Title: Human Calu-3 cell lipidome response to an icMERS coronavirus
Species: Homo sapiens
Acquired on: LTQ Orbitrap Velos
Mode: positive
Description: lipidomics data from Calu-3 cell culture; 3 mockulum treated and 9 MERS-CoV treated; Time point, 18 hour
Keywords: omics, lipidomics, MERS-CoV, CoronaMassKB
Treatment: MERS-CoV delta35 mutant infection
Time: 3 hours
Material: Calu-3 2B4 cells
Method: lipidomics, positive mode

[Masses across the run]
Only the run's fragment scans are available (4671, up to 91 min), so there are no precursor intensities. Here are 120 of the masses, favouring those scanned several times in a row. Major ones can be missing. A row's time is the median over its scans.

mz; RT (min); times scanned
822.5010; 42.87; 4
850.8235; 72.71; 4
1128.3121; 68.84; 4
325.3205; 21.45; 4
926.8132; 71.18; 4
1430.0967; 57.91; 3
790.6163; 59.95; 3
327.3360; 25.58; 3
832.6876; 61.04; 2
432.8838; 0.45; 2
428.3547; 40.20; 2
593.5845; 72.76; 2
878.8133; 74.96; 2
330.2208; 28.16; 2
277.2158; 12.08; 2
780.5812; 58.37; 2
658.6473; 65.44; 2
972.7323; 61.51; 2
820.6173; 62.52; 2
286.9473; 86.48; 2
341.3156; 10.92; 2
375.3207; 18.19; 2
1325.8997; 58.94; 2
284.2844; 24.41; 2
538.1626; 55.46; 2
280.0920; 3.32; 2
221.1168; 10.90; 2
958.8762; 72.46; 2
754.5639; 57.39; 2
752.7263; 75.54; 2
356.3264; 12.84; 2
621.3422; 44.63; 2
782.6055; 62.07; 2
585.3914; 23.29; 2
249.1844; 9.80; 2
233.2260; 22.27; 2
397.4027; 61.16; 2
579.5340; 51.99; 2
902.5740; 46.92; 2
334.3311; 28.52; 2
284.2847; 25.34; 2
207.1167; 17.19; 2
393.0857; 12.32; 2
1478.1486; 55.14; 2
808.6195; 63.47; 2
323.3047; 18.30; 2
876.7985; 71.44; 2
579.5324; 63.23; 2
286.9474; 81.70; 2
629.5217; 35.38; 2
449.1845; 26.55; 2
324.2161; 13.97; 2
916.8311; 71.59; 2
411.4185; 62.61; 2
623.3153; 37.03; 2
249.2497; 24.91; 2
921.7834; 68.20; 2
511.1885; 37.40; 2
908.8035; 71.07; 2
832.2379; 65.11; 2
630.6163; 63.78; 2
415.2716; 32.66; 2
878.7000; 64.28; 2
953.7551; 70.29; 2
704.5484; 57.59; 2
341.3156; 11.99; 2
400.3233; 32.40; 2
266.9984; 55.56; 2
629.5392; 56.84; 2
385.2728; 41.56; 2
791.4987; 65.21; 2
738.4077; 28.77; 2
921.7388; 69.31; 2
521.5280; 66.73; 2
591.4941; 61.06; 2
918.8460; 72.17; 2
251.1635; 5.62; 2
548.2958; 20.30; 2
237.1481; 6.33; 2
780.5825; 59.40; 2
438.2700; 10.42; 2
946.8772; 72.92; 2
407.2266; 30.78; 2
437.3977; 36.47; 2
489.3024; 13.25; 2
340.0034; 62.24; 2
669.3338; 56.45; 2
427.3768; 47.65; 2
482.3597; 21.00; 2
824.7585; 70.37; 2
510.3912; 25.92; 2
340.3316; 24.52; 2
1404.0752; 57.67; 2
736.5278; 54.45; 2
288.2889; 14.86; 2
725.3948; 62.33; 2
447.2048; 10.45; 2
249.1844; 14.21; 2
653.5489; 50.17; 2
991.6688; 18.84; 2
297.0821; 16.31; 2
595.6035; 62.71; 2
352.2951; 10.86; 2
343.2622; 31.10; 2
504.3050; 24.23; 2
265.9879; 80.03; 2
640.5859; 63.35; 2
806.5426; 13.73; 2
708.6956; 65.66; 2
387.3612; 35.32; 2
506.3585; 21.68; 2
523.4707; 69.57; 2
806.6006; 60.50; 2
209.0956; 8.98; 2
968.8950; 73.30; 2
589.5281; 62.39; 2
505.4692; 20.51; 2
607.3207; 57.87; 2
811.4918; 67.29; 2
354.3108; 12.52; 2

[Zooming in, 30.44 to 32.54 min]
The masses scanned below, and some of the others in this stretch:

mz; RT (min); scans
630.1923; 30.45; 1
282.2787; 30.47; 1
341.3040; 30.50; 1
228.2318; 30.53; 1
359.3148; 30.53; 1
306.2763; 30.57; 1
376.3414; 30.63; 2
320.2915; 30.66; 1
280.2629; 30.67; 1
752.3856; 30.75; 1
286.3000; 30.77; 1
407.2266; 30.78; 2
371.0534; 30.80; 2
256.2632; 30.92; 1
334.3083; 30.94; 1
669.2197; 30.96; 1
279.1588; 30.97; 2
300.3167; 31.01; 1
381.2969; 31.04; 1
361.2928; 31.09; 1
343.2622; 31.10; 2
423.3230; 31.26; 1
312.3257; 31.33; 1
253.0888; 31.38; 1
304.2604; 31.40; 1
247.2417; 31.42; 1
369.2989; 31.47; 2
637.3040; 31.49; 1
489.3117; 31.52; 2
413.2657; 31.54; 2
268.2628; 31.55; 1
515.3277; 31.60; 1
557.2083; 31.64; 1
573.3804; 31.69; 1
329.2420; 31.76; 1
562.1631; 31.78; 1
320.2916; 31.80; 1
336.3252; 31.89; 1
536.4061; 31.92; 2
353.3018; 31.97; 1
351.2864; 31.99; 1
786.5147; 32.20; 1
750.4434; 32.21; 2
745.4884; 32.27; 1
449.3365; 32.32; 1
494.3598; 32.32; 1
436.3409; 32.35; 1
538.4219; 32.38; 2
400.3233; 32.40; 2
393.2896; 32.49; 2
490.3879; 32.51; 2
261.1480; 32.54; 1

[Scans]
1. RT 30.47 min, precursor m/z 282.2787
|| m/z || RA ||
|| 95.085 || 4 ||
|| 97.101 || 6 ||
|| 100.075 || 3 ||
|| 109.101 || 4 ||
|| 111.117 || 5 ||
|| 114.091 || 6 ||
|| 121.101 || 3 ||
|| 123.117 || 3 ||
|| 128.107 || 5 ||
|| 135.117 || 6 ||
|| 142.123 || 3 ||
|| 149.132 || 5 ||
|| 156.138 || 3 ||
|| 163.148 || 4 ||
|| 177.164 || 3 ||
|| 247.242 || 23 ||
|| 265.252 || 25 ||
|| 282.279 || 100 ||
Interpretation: A weak lead: FA 18:1 amide, C18H35NO, [M+H]+.
Assigned peaks: m/z 95.085 C7H11+; m/z 97.101 C7H13+; m/z 100.075 C5H10NO+; m/z 109.101 C8H13+; m/z 111.117 C8H15+; m/z 114.091 C6H12NO+; m/z 121.101 C9H13+; m/z 123.117 C9H15+; m/z 128.107 C7H14NO+; m/z 135.117 C10H15+; m/z 142.123 C8H16NO+; m/z 149.132 C11H17+; m/z 156.138 C9H18NO+; m/z 247.242 C18H31+ (loss of H2O + NH3); m/z 265.252 C18H33O+ (loss of NH3); m/z 282.279 precursor

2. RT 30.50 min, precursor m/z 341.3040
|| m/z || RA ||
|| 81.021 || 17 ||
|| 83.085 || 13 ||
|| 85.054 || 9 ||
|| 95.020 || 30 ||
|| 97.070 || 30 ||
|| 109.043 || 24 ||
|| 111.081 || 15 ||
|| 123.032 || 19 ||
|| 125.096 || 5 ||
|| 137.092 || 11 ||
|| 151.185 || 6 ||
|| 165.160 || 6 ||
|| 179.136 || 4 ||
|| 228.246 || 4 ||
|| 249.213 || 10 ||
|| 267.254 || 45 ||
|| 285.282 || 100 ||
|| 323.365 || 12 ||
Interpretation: Best ion formula, uncertain: C21H41O3+. Much of the strong signal is not assigned to this ion.

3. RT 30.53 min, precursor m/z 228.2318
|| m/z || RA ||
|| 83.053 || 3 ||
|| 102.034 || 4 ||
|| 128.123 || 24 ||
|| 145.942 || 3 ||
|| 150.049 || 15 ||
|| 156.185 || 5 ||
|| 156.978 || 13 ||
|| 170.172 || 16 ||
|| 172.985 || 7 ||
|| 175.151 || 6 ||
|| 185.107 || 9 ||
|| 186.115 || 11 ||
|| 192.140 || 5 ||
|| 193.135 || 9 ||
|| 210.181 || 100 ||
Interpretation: Best ion formula, uncertain: C14H30NO+. This scan alone may not settle the call. Much of the strong signal is not assigned to this ion.

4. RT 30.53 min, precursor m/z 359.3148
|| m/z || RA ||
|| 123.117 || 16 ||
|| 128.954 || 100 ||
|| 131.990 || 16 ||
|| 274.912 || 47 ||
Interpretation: Best ion formula, uncertain: C21H43O4+.

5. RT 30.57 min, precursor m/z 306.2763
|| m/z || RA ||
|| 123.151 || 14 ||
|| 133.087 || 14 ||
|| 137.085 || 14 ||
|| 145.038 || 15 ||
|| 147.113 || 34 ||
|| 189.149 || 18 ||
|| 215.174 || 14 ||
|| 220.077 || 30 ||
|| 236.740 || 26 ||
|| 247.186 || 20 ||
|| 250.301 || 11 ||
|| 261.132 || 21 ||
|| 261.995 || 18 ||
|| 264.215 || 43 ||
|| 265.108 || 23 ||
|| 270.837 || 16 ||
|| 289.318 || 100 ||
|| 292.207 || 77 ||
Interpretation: Best ion formula, uncertain: C18H37NNaO+. Another ion of the same compound would help confirm this. Much of the strong signal is not assigned to this ion.

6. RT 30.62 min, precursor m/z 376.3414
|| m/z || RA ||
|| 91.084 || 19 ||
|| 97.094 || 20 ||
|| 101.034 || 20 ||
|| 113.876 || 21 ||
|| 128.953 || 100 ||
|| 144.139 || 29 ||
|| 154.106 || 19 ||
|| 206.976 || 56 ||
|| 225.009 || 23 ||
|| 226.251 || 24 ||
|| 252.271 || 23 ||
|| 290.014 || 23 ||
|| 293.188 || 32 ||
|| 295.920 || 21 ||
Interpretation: Best ion formula, uncertain: C21H46NO4+. This scan alone may not settle the call.

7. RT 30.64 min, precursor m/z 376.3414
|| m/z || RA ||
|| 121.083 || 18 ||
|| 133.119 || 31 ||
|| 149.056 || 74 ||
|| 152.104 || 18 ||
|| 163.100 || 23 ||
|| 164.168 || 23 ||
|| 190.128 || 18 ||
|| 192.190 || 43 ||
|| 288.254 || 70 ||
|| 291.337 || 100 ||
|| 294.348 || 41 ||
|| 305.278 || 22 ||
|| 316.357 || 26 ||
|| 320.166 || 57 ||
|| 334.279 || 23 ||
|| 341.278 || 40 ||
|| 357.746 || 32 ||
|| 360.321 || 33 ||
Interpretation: Best ion formula, uncertain: C21H46NO4+. Much of the strong signal is not assigned to this ion.

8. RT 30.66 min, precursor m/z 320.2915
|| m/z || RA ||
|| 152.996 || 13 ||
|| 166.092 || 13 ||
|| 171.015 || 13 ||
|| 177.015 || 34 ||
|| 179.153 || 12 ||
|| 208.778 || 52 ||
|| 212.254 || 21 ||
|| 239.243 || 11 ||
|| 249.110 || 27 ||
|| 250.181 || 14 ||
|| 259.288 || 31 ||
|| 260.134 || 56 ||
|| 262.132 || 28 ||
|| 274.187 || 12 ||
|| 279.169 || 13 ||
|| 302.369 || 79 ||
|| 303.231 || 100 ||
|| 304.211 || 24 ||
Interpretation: Best ion formula, uncertain: C19H39NNaO+. Another ion of the same compound would help confirm this. Much of the strong signal is not assigned to this ion.

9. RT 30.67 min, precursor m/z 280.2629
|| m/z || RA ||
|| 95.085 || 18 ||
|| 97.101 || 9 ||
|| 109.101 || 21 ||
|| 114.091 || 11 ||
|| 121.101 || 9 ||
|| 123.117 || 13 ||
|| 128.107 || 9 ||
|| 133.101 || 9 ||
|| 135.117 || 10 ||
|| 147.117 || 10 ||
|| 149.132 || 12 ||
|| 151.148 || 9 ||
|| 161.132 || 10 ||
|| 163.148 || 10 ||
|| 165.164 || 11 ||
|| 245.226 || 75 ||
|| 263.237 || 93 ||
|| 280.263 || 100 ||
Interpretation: A weak lead: FA 18:2 amide, C18H33NO, [M+H]+.
Assigned peaks: m/z 95.085 C7H11+; m/z 97.101 C7H13+; m/z 109.101 C8H13+; m/z 114.091 C6H12NO+; m/z 121.101 C9H13+; m/z 123.117 C9H15+; m/z 128.107 C7H14NO+; m/z 133.101 C10H13+; m/z 135.117 C10H15+; m/z 147.117 C11H15+; m/z 149.132 C11H17+; m/z 151.148 C11H19+; m/z 163.148 C12H19+; m/z 165.164 C12H21+; m/z 245.226 C18H29+ (loss of H2O + NH3); m/z 263.237 C18H31O+ (loss of NH3); m/z 280.263 precursor

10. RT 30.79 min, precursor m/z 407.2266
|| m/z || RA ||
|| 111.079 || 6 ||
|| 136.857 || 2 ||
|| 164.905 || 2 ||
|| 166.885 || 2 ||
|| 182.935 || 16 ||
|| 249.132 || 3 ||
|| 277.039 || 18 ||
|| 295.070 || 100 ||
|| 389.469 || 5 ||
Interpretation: Ion formula C20H39O4S2+; adduct and structure open. This scan alone may not settle the call. Much of the strong signal is not assigned to this ion.

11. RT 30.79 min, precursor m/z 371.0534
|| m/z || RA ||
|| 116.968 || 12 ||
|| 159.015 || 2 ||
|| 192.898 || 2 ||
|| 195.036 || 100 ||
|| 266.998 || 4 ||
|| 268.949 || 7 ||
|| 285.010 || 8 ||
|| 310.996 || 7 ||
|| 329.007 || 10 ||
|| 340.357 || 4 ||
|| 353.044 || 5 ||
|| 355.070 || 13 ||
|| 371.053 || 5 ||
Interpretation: Likely metal adduct ion. This scan alone may not settle the call.

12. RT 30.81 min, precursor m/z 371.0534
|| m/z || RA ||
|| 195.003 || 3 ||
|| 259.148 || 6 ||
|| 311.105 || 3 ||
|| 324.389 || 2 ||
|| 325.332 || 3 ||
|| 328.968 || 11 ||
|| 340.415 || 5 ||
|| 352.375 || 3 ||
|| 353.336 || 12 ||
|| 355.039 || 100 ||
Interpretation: Likely metal adduct ion. This scan alone may not settle the call.

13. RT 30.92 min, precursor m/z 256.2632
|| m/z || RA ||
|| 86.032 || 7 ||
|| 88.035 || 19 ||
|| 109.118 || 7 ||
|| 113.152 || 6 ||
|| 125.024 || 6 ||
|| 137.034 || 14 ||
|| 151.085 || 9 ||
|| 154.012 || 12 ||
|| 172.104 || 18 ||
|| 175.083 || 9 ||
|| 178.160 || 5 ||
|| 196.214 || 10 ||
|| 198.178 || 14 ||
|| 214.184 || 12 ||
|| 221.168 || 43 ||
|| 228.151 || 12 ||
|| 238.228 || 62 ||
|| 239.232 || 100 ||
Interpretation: Best ion formula, uncertain: C16H34NO+. Much of the strong signal is not assigned to this ion.

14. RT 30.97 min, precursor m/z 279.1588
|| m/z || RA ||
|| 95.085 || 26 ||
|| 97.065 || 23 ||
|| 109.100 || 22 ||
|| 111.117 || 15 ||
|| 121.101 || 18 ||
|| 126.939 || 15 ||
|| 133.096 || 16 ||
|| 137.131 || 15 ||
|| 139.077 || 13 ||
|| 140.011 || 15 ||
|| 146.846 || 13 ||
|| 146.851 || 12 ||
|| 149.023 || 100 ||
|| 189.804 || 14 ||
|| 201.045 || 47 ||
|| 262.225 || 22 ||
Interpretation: C16H23O4+; most likely C16H22O4 as [M+H]+. No structure assigned.
Chance of each structure for C16H22O4 [M+H]+: 13% Dibutyl phthalate, CCCCOC(=O)c1ccccc1C(=O)OCCCC; 4% Diisobutyl phthalate, CC(C)COC(=O)c1ccccc1C(=O)OCC(C)C; 83% not listed
Assigned peaks: m/z 95.085 C7H11+; m/z 97.065 C6H9O+; m/z 109.100 C8H13+; m/z 111.117 C8H15+; m/z 121.101 C9H13+; m/z 137.131 C10H17+; m/z 140.011 C6H4O4+•; m/z 149.023 C8H5O3+

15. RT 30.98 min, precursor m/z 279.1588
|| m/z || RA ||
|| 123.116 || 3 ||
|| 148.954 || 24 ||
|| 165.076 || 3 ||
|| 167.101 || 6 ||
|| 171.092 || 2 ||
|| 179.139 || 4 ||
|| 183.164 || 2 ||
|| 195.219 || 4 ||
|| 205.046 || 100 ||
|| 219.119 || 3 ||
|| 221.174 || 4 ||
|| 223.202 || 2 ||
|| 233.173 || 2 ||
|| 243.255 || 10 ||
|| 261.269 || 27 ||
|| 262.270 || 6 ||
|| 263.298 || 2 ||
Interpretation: Ion formula C16H23O4+; adduct and structure open. This scan alone may not settle the call. Much of the strong signal is not assigned to this ion.

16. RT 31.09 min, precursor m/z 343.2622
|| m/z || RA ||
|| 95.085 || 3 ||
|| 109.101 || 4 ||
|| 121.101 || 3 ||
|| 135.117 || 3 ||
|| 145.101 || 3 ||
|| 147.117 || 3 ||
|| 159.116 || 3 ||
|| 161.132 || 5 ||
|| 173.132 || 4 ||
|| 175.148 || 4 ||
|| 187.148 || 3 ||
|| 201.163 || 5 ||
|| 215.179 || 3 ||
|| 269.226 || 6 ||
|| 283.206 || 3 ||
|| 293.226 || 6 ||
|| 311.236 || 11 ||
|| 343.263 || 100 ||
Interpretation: A weak lead: FA 22:6 methyl ester, C23H34O2, [M+H]+.
Assigned peaks: m/z 95.085 C7H11+; m/z 109.101 C8H13+; m/z 121.101 C9H13+; m/z 135.117 C10H15+; m/z 145.101 C11H13+; m/z 147.117 C11H15+; m/z 159.116 C12H15+; m/z 161.132 C12H17+; m/z 173.132 C13H17+; m/z 175.148 C13H19+; m/z 187.148 C14H19+; m/z 201.163 C15H21+; m/z 215.179 C16H23+; m/z 269.226 C20H29+ (loss of C3H6O2); m/z 283.206 C20H27O+ (loss of C3H8O); m/z 293.226 C22H29+; m/z 311.236 C22H31O+ (loss of CH4O); m/z 343.263 precursor

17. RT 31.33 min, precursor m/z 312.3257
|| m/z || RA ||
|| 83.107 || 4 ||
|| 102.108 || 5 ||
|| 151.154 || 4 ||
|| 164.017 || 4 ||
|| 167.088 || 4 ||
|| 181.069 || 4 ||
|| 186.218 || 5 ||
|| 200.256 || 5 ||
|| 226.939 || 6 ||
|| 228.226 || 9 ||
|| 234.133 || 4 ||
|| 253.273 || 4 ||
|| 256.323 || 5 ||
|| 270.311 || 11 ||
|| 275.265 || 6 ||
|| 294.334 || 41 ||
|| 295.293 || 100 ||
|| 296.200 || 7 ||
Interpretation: Best ion formula, uncertain: C20H42NO+. This scan alone may not settle the call. Much of the strong signal is not assigned to this ion.

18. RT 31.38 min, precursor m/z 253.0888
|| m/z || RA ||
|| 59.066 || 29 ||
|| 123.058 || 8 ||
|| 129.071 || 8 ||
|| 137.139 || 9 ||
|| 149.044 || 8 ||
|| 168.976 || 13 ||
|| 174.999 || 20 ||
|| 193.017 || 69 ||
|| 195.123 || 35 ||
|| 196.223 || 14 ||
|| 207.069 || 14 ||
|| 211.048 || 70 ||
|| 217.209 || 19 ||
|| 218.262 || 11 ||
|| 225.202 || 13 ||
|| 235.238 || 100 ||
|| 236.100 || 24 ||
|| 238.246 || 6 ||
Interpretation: Formula: undetermined. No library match.

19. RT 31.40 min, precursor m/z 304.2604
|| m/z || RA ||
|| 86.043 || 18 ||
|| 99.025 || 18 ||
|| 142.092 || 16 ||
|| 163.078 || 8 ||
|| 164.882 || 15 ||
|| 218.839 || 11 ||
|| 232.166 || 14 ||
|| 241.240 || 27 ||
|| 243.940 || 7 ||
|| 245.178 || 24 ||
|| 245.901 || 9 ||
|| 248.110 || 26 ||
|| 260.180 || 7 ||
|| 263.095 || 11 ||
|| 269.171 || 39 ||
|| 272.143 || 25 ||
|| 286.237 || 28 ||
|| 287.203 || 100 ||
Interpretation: Best ion formula, uncertain: C18H35NNaO+. Another ion of the same compound would help confirm this. Much of the strong signal is not assigned to this ion.

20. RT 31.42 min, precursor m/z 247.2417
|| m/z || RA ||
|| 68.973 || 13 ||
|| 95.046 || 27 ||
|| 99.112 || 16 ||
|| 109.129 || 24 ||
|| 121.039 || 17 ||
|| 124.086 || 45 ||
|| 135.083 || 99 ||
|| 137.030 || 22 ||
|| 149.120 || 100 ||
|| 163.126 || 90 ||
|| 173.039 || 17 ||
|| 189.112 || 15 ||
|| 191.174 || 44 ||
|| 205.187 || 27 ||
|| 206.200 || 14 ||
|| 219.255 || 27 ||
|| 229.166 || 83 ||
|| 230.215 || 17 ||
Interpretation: Ion formula C18H31+; adduct and structure open. This scan alone may not settle the call. Much of the strong signal is not assigned to this ion.

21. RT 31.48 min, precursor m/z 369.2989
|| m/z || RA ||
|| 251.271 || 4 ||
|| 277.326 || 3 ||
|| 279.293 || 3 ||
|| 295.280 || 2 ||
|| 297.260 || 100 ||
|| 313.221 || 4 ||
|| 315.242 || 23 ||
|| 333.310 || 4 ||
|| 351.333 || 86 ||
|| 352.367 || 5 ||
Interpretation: Best ion formula, uncertain: C22H41O4+. This scan alone may not settle the call. Much of the strong signal is not assigned to this ion.

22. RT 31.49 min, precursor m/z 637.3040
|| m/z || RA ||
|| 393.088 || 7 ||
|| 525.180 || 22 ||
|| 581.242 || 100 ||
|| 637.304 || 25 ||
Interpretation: Precursor loses C4H8 to 581.242. Candidate ion formulas, none certain: C28H46N4NaO11+ 0.20. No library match.

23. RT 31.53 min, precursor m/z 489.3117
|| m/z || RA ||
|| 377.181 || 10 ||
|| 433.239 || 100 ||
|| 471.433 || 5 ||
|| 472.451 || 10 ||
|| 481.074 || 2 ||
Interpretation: Ion formula C29H46O4P+; adduct and structure open. This scan alone may not settle the call. Much of the strong signal is not assigned to this ion.

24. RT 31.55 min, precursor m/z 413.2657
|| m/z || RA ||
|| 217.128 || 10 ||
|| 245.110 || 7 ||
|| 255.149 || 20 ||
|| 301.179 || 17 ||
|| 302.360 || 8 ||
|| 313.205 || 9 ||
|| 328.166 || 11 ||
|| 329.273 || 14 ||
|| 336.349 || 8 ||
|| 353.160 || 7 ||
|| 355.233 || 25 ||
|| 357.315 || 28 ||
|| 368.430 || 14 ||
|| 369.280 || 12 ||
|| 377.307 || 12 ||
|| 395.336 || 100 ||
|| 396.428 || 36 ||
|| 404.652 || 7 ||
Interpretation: Ion formula C24H38NaO4+; adduct and structure open. This scan alone may not settle the call. Much of the strong signal is not assigned to this ion.

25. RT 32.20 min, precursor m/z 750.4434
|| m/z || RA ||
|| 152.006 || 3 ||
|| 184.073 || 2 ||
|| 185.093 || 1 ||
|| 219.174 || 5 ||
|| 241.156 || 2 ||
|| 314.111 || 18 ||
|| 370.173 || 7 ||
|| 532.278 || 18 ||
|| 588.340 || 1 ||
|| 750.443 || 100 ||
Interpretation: C44H61N3NaO6+; most likely C44H61N3O6 as [M+Na]+. No structure assigned.
Chance of each structure for C44H61N3O6 [M+Na]+: 24% CC(C)(C)c1cc(Cn2c(=O)n(Cc3cc(C(C)(C)C)c(O)c(C(C)(C)C)c3)c(=O)n(Cc3cc(C(C)(C)C)c(O)c(C(C)(C)C)c3)c2=O)ccc1O; 3% CCCCc1cc(O)ccc1Cn1c(=O)n(Cc2cc(CCCC)c(O)c(CCCC)c2)c(=O)n(Cc2cc(CCCC)c(O)c(CCCC)c2)c1=O; 73% not listed
Assigned peaks: m/z 152.006 C3H3N3NaO3+; m/z 185.093 C11H14NaO+; m/z 219.174 C15H23O+; m/z 241.156 C15H22NaO+; m/z 314.111 C14H17N3NaO4+; m/z 370.173 C18H25N3NaO4+; m/z 532.278 C29H39N3NaO5+; m/z 750.443 precursor

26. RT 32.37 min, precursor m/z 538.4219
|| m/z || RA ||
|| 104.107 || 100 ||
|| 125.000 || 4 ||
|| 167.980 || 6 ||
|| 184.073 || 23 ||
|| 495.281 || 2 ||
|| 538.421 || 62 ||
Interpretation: A weak lead: LPC O-20:0, C28H60NO6P, [M+H]+. This scan alone may not settle the call.
Assigned peaks: m/z 104.107 C5H14NO+; m/z 184.073 C5H15NO4P+; m/z 538.421 precursor

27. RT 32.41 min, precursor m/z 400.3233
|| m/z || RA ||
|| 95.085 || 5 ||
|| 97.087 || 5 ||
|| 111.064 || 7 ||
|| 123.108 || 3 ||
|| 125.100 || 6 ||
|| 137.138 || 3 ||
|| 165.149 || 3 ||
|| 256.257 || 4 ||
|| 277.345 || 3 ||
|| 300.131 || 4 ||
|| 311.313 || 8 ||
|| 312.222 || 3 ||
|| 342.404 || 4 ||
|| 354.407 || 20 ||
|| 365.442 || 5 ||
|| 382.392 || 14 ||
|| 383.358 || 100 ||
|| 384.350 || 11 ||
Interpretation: Ion formula C23H46NO2S+; adduct and structure open. This scan alone may not settle the call. Much of the strong signal is not assigned to this ion.

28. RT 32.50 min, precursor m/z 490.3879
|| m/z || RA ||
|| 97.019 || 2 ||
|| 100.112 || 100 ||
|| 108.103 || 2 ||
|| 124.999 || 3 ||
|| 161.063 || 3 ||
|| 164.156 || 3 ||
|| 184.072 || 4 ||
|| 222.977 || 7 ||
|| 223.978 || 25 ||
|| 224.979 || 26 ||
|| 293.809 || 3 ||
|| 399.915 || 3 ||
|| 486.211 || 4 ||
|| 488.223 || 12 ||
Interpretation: Best ion formula, uncertain: C30H52NO4+. This scan alone may not settle the call.
Chance of each structure for C30H48O4 [M+NH4]+: 7% Hederagenin, CC1(C)CCC2(C(=O)O)CCC3(C)C(=CCC4C5(C)CCC(O)C(C)(CO)C5CCC43C)C2C1; 3% Maslinic acid, CC1(C)CCC2(C(=O)O)CCC3(C)C(=CCC4C5(C)CC(O)C(O)C(C)(C)C5CCC43C)C2C1; 3% Corosolic acid, CC1CCC2(C(=O)O)CCC3(C)C(=CCC4C5(C)CC(O)C(O)C(C)(C)C5CCC43C)C2C1C; 87% not listed
Assigned peaks: m/z 100.112 C6H14N+

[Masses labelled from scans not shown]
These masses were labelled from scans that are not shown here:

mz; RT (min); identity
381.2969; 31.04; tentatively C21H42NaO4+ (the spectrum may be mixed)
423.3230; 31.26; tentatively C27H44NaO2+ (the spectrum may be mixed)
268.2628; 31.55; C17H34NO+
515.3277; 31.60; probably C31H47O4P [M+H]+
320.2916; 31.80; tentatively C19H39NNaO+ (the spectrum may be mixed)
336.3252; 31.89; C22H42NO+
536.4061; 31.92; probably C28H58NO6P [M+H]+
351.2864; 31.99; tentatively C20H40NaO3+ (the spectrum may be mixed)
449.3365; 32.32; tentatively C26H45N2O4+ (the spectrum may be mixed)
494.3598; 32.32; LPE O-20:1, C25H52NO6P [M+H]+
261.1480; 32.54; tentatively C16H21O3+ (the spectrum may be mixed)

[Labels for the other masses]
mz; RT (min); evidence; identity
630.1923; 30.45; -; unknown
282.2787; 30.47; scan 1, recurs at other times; tentatively FA 18:1 amide, C18H35NO [M+H]+, usually a lab contaminant (perhaps background, or a peak's tail)
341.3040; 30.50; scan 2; tentatively C21H41O3+ (the spectrum may be mixed)
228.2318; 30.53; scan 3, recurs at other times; tentatively C14H30NO+ (the spectrum may be mixed) (perhaps background, or a peak's tail)
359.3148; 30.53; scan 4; tentatively C21H43O4+
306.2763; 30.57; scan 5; tentatively C18H37NNaO+ (the spectrum may be mixed)
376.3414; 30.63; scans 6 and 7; tentatively C21H46NO4+
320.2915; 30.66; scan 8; tentatively C19H39NNaO+ (the spectrum may be mixed)
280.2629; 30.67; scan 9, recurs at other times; tentatively FA 18:2 amide, C18H33NO [M+H]+ (perhaps background, or a peak's tail)
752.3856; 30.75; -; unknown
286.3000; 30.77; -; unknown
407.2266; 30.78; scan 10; probably C20H39O4S2+ (the spectrum may be mixed)
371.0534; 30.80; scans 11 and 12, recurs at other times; probably a metal adduct ion (perhaps background, or a peak's tail)
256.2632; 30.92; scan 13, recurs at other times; tentatively C16H34NO+ (the spectrum may be mixed) (perhaps background, or a peak's tail)
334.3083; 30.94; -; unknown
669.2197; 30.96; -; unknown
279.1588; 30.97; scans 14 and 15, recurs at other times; probably C16H22O4 [M+H]+ (perhaps background, or a peak's tail)
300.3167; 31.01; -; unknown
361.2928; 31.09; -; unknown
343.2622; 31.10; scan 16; tentatively FA 22:6 methyl ester, C23H34O2 [M+H]+
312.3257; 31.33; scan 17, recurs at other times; tentatively C20H42NO+ (the spectrum may be mixed) (perhaps background, or a peak's tail)
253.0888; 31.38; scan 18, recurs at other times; unknown (perhaps background, or a peak's tail)
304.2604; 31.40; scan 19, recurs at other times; tentatively C18H35NNaO+ (the spectrum may be mixed) (perhaps background, or a peak's tail)
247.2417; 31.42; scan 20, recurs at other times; probably C18H31+ (the spectrum may be mixed) (perhaps background, or a peak's tail)
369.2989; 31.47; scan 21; tentatively C22H41O4+ (the spectrum may be mixed)
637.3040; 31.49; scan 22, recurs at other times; unknown (perhaps background, or a peak's tail)
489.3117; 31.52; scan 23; probably C29H46O4P+ (the spectrum may be mixed)
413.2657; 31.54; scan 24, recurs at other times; probably C24H38NaO4+ (the spectrum may be mixed) (perhaps background, or a peak's tail)
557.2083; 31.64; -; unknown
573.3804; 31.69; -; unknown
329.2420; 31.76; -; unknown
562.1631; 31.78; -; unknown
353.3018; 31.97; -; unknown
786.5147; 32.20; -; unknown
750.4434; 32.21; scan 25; probably C44H61N3O6 [M+Na]+
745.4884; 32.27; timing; probably [M+NH4]+ of the molecule that gives 750.4434 (C44H61N3O6)
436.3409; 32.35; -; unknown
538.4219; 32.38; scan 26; tentatively LPC O-20:0, C28H60NO6P [M+H]+
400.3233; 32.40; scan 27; probably C23H46NO2S+ (the spectrum may be mixed)
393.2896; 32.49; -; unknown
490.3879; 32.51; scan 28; tentatively C30H52NO4+

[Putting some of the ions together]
- At 32.21 min, 2 masses probably come from one molecule, C44H61N3O6: 750.4434 [M+Na]+ and 745.4884 [M+NH4]+.